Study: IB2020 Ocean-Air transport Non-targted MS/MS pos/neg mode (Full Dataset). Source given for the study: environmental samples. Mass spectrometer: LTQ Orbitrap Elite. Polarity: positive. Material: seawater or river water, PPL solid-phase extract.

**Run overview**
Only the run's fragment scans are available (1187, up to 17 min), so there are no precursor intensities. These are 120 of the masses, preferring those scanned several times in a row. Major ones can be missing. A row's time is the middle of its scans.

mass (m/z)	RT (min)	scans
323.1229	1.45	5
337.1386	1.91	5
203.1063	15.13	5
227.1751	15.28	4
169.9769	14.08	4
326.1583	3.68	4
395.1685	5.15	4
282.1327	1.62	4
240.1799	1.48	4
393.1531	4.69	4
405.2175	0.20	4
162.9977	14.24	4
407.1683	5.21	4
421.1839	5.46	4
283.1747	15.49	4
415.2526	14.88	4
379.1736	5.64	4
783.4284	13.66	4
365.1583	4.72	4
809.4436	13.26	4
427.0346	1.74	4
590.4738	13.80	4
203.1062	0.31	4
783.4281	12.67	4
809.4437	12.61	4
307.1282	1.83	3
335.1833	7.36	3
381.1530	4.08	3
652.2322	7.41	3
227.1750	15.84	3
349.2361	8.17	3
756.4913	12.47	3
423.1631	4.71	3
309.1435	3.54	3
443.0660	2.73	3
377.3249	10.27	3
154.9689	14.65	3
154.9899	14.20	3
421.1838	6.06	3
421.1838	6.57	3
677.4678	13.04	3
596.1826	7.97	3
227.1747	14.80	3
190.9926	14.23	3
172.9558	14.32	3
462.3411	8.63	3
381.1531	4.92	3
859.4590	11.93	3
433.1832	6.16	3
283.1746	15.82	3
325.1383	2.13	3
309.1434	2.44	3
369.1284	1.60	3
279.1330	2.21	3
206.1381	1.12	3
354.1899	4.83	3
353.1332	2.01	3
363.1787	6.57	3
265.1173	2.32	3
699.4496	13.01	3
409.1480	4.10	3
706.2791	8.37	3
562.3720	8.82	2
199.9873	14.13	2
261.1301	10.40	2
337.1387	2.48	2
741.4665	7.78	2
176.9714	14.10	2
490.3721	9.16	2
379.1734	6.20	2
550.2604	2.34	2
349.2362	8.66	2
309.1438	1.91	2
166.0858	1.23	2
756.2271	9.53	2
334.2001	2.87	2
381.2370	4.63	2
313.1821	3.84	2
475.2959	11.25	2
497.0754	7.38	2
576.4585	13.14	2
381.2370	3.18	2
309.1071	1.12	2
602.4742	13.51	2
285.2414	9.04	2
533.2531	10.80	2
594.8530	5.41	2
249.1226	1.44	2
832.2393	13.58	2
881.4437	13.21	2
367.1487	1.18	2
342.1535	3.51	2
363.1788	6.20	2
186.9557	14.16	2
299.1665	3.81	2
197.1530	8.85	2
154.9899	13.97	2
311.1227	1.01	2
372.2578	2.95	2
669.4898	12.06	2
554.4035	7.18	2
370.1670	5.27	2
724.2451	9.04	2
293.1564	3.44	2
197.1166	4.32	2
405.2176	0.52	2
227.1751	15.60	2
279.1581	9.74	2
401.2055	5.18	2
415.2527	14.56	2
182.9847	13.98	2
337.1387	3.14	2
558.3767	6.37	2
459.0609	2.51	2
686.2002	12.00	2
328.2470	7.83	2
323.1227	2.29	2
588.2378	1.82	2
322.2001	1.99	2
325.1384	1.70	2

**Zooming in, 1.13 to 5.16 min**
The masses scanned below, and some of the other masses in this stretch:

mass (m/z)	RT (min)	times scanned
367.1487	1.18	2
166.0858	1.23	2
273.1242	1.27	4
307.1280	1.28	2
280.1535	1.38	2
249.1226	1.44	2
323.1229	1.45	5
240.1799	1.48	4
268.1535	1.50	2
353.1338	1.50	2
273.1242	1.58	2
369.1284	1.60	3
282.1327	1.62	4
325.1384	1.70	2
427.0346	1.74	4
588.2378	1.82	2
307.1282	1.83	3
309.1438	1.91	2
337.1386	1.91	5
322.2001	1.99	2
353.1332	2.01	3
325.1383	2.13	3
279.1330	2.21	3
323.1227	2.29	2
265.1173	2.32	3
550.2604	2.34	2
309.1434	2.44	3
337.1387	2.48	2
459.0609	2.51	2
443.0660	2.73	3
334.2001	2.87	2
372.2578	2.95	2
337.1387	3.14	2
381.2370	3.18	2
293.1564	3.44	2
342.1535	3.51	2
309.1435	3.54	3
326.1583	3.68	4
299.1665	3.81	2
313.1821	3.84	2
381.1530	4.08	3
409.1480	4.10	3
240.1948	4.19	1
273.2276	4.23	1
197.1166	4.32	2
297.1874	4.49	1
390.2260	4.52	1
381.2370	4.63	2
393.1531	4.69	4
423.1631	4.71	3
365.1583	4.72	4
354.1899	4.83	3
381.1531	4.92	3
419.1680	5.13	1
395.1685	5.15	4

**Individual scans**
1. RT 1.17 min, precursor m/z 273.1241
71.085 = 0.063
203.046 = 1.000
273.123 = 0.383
Best ion formula, uncertain: C13H22O4P+. This scan alone may not settle the call.
Peaks: 71.085 C5H11+; 203.046 C8H12O4P+ (C5H10 lost); 273.123 C13H22O4P+ (precursor)

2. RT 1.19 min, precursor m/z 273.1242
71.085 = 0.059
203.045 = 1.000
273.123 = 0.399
Best ion formula, uncertain: C13H22O4P+.
Peaks: 71.085 C5H11+; 203.045 C8H12O4P+ (C5H10 lost); 273.123 C13H22O4P+ (precursor)

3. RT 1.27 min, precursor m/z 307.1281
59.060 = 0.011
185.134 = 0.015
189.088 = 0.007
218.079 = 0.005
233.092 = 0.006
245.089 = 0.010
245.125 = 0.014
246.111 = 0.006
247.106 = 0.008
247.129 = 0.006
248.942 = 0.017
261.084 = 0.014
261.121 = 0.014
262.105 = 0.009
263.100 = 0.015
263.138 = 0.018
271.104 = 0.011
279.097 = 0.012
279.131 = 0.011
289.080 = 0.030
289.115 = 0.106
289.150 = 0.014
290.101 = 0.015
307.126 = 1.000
The ion is C15H19N2O5+.

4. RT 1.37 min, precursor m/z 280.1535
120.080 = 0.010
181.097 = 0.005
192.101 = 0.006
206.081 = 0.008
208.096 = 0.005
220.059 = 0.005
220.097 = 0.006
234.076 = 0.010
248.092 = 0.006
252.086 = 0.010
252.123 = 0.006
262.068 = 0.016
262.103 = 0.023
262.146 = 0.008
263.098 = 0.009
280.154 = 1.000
The ion is C15H22NO4+. This ion alone may not settle the call.

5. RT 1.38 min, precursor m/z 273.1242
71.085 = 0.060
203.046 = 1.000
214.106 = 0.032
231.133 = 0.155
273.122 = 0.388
Best ion formula, uncertain: C13H22O4P+. This scan alone may not settle the call.
Peaks: 71.085 C5H11+; 203.046 C8H12O4P+ (C5H10 lost); 273.122 C13H22O4P+ (precursor)

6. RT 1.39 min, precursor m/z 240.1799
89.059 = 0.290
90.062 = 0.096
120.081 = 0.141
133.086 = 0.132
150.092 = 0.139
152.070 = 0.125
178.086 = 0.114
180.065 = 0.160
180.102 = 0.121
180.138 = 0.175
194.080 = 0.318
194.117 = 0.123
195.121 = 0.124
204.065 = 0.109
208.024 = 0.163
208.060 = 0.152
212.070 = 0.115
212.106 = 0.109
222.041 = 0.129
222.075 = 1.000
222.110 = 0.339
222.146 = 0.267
The ion is C10H26NO5+. This scan alone may not settle the call.

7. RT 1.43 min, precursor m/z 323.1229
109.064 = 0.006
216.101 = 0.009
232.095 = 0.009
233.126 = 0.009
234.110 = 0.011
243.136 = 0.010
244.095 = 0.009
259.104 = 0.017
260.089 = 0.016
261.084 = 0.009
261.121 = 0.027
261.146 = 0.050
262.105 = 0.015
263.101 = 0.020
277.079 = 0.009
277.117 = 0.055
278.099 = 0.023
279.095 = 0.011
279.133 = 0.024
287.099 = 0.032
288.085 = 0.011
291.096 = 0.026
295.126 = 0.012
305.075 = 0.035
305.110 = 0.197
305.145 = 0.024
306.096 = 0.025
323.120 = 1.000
The ion is C15H19N2O6+.

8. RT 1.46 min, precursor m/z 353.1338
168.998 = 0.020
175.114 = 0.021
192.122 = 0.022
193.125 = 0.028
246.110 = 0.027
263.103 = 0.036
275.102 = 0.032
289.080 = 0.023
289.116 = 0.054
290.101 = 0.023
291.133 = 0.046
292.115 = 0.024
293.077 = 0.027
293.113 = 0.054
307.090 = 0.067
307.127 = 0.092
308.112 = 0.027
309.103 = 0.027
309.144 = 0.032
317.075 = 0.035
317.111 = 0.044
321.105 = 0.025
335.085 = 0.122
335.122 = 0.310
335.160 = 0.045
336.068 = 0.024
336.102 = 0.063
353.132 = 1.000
Best ion formula, uncertain: C16H21N2O7+. This scan alone may not settle the call.
Peaks: 246.110 C14H16NO3+ (C2H5NO4 lost); 289.080 C14H13N2O5+; 289.116 C15H17N2O4+ (CH2O2 + H2O lost); 290.101 C15H16NO5+ (CH5NO2 lost); 291.133 C15H19N2O4+ (CH2O3 lost); 292.115 C15H18NO5+ (CH3NO2 lost); 307.090 C14H15N2O6+ (C2H6O lost); 307.127 C15H19N2O5+ (CH2O2 lost); 317.111 C16H17N2O5+ (2 H2O lost); 321.105 C15H17N2O6+ (CH4O lost); 335.122 C16H19N2O6+ (H2O lost); 353.132 C16H21N2O7+ (precursor)

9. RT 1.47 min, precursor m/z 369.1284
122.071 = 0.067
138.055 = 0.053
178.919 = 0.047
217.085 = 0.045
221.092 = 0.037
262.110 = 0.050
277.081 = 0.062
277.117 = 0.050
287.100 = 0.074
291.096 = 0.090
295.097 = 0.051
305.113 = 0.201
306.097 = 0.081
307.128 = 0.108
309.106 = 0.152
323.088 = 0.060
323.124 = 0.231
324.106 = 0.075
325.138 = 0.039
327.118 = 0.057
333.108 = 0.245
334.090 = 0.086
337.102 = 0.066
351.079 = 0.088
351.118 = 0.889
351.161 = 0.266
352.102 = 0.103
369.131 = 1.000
Precursor loses NH3 to 352.102, H2O to 351.118, C2H4O2 to 309.106, CH2O2 + H2O to 305.113. Candidate ion formulas, none certain: C17H25N2O3S2+, score 0.24.

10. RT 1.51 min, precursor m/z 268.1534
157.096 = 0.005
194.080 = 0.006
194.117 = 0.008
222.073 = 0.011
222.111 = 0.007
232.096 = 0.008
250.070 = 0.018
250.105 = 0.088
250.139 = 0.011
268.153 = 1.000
Best ion formula, uncertain: C14H22NO4+. This ion alone may not settle the call.

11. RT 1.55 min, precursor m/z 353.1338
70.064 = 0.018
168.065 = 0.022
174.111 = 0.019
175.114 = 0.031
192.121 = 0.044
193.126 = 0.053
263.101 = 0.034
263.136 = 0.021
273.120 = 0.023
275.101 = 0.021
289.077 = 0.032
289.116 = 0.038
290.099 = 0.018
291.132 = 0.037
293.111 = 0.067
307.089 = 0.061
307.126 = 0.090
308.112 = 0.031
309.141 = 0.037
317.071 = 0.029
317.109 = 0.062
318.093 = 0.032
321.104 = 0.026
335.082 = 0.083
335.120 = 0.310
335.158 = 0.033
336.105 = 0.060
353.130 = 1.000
Best ion formula, uncertain: C16H21N2O7+. This scan alone may not settle the call.

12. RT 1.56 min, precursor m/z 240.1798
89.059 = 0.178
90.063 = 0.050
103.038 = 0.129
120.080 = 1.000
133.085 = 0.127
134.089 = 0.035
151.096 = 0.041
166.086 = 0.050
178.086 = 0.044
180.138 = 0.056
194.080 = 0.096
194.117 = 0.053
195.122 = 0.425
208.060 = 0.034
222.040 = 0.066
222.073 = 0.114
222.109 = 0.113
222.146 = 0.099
The ion is C10H26NO5+. Likely class: Organooxygen compounds. This scan alone may not settle the call.
Peaks: 89.059 C4H9O2+; 103.038 C4H7O3+; 151.096 C6H15O4+ (C4H11NO lost); 195.122 C8H19O5+ (C2H7N lost)

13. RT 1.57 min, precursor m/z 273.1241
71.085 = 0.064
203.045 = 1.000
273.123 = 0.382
Best ion formula, uncertain: C13H22O4P+.
Peaks: 71.085 C5H11+; 203.045 C8H12O4P+ (C5H10 lost); 273.123 C13H22O4P+ (precursor)

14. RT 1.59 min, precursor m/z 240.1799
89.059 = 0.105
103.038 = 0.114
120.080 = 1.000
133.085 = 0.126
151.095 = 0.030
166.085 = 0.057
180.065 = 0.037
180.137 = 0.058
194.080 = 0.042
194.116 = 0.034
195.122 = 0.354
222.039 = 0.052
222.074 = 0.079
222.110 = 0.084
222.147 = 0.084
The ion is C10H26NO5+. Likely class: Organooxygen compounds. This scan alone may not settle the call.
Peaks: 89.059 C4H9O2+; 103.038 C4H7O3+; 195.122 C8H19O5+ (C2H7N lost)

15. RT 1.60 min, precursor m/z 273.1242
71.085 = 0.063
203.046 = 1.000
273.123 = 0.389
Best ion formula, uncertain: C13H22O4P+. This scan alone may not settle the call.
Peaks: 71.085 C5H11+; 203.046 C8H12O4P+ (C5H10 lost); 273.123 C13H22O4P+ (precursor)

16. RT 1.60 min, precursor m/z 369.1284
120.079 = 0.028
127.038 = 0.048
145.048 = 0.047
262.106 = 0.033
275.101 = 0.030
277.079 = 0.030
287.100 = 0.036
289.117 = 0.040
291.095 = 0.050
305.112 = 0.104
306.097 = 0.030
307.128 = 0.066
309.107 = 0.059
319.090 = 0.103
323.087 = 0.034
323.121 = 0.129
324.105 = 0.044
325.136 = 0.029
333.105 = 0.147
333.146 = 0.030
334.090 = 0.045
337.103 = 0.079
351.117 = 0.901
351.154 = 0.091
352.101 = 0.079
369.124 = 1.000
Precursor loses H2O to 351.117, 2 H2O to 333.105, CH2O2 to 323.121, CH2O2 + H2O to 305.112. Candidate ion formulas, none certain: C16H21N2O8+, score 0.85. The first would be C16H20N2O8 as [M+H]+. If C16H21N2O8+: assigned ions: 352.101 C16H18NO8+, 351.117 C16H19N2O7+, 334.090 C16H16NO7+, 333.105 C16H17N2O6+, 324.105 C15H18NO7+, 323.121 C15H19N2O6+, 319.090 C15H15N2O6+, 309.107 C14H17N2O6+, 305.112 C15H17N2O5+, 289.117 C15H17N2O4+, 145.048 C6H9O4+, 127.038 C6H7O3+.

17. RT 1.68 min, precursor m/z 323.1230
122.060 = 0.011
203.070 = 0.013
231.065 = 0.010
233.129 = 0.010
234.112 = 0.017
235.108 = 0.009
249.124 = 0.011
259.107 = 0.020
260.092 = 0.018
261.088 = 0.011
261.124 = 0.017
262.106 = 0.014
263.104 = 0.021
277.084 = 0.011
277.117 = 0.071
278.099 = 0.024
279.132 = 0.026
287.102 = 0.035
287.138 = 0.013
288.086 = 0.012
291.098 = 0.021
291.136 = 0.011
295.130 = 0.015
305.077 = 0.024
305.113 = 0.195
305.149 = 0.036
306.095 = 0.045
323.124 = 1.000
Precursor loses NH3 to 306.095, H2O to 305.113, 2 H2O to 287.102, CH2O2 to 277.117. Candidate ion formulas, none certain: C13H21ClN4NaO2+, score 0.26.

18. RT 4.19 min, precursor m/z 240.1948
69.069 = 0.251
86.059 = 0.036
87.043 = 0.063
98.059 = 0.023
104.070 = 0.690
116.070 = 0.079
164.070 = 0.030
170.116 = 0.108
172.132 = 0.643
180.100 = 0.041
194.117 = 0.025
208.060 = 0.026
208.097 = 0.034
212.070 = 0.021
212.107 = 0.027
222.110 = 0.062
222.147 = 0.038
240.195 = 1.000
Likely formula C14H25NO2 ([M+H]+, ion C14H26NO2+).
Candidates for C14H25NO2 [M+H]+, with the chance of each: CC(C)=CCN(CC=C(C)C)CCCC(=O)O (in silico): 11%; none of these: 89%
Peaks: 69.069 C5H9+ (C9H17NO2 lost); 86.059 C4H8NO+ (C10H18O lost); 87.043 C4H7O2+ (C10H19N lost); 104.070 C4H10NO2+ (C10H16 lost); 116.070 C5H10NO2+ (C9H16 lost); 170.116 C9H16NO2+ (C5H10 lost); 172.132 C9H18NO2+ (C5H8 lost); 240.195 C14H26NO2+ (precursor)

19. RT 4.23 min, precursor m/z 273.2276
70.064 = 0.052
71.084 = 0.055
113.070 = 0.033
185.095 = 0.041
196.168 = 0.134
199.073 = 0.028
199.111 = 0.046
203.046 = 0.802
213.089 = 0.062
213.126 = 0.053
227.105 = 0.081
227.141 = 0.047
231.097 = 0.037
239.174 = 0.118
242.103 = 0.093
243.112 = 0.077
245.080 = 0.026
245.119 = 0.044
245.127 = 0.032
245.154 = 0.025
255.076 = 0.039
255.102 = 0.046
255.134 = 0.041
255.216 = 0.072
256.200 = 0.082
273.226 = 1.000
The ion is C13H29N4O2+. This scan alone may not settle the call.

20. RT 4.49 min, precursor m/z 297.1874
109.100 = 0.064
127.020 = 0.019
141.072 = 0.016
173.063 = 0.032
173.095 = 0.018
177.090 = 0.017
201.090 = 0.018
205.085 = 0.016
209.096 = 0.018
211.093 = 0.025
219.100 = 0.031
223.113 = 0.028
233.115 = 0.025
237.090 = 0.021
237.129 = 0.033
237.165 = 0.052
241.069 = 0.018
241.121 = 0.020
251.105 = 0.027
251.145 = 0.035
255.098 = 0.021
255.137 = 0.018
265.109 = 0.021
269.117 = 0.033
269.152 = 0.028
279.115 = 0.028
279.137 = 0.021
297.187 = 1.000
Precursor loses C2H6O to 251.145, C2H4O2 to 237.165. Low-mass fragments fit 109.100 C8H13+. Candidate ion formulas, none certain: C17H29O2S+, score 0.21.

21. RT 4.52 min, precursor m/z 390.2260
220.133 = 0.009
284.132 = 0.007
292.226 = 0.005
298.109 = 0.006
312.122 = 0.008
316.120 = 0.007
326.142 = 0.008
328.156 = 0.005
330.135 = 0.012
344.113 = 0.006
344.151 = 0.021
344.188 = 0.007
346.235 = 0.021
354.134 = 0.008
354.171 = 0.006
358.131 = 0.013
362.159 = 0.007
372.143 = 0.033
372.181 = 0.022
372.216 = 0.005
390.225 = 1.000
Precursor loses H2O to 372.216, CO2 to 346.235.

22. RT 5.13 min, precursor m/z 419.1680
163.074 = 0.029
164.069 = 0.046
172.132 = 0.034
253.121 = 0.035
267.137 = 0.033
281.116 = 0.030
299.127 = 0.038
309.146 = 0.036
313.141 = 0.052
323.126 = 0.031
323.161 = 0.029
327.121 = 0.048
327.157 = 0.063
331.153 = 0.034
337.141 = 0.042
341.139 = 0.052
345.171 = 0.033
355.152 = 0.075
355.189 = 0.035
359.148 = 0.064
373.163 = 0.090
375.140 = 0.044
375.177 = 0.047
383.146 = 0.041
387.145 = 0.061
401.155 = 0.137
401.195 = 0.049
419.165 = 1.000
The ion is C22H27O8+. This scan alone may not settle the call.
Peaks: 163.074 C10H11O2+; 253.121 C17H17O2+ (C5H10O6 lost); 267.137 C18H19O2+ (C4H8O6 lost); 281.116 C18H17O3+ (C4H10O5 lost); 299.127 C18H19O4+ (C4H8O4 lost); 309.146 C20H21O3+ (C2H6O5 lost); 313.141 C19H21O4+ (C3H6O4 lost); 323.126 C20H19O4+; 327.121 C19H19O5+ (C3H8O3 lost); 327.157 C20H23O4+ (C2H4O4 lost); 337.141 C21H21O4+; 355.152 C21H23O5+ (CH2O2 + H2O lost); 359.148 C20H23O6+ (C2H4O2 lost); 373.163 C21H25O6+ (CH2O2 lost); 375.177 C21H27O6+ (CO2 lost); 383.146 C22H23O6+ (2 H2O lost); 419.165 C22H27O8+ (precursor)

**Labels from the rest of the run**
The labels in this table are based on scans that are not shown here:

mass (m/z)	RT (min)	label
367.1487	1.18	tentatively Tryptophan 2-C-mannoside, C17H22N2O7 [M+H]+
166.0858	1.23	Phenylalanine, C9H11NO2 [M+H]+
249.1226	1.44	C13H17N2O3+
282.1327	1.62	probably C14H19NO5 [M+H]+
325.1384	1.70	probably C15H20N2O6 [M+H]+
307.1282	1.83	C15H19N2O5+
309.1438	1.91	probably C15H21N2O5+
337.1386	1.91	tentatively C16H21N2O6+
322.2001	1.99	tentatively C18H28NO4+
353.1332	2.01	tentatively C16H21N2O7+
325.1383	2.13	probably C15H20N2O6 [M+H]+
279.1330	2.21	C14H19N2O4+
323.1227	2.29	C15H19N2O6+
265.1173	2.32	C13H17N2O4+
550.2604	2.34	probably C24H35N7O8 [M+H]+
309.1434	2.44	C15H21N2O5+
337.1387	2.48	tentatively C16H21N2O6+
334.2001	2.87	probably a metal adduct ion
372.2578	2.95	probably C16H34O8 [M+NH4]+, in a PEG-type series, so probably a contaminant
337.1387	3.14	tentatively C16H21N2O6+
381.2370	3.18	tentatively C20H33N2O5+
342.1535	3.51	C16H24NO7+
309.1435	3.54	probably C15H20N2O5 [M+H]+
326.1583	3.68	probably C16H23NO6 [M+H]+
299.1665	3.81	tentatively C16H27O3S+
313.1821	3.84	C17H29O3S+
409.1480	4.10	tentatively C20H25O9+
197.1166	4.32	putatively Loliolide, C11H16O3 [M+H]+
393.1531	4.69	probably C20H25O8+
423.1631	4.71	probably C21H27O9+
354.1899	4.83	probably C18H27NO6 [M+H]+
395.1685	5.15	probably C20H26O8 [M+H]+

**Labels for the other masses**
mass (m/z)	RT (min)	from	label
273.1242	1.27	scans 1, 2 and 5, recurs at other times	tentatively C13H22O4P+ (perhaps background, or a peak's tail)
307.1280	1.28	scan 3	probably C15H19N2O5+
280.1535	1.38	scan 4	probably C15H22NO4+
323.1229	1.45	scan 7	probably C15H19N2O6+
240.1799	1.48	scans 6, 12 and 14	probably C10H26NO5+
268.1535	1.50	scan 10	tentatively C14H22NO4+
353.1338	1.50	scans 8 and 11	tentatively C16H21N2O7+
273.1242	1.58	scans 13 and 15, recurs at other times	tentatively C13H22O4P+ (perhaps background, or a peak's tail)
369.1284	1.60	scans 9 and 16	unlabelled
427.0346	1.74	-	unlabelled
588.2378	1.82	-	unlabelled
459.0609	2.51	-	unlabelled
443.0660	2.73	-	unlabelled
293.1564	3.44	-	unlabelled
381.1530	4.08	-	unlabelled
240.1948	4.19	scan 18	probably C14H25NO2 [M+H]+
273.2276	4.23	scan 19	probably C13H29N4O2+
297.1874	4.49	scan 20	unlabelled
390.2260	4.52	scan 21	unlabelled
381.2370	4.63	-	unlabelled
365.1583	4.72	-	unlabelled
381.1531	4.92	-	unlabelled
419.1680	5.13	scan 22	probably C22H27O8+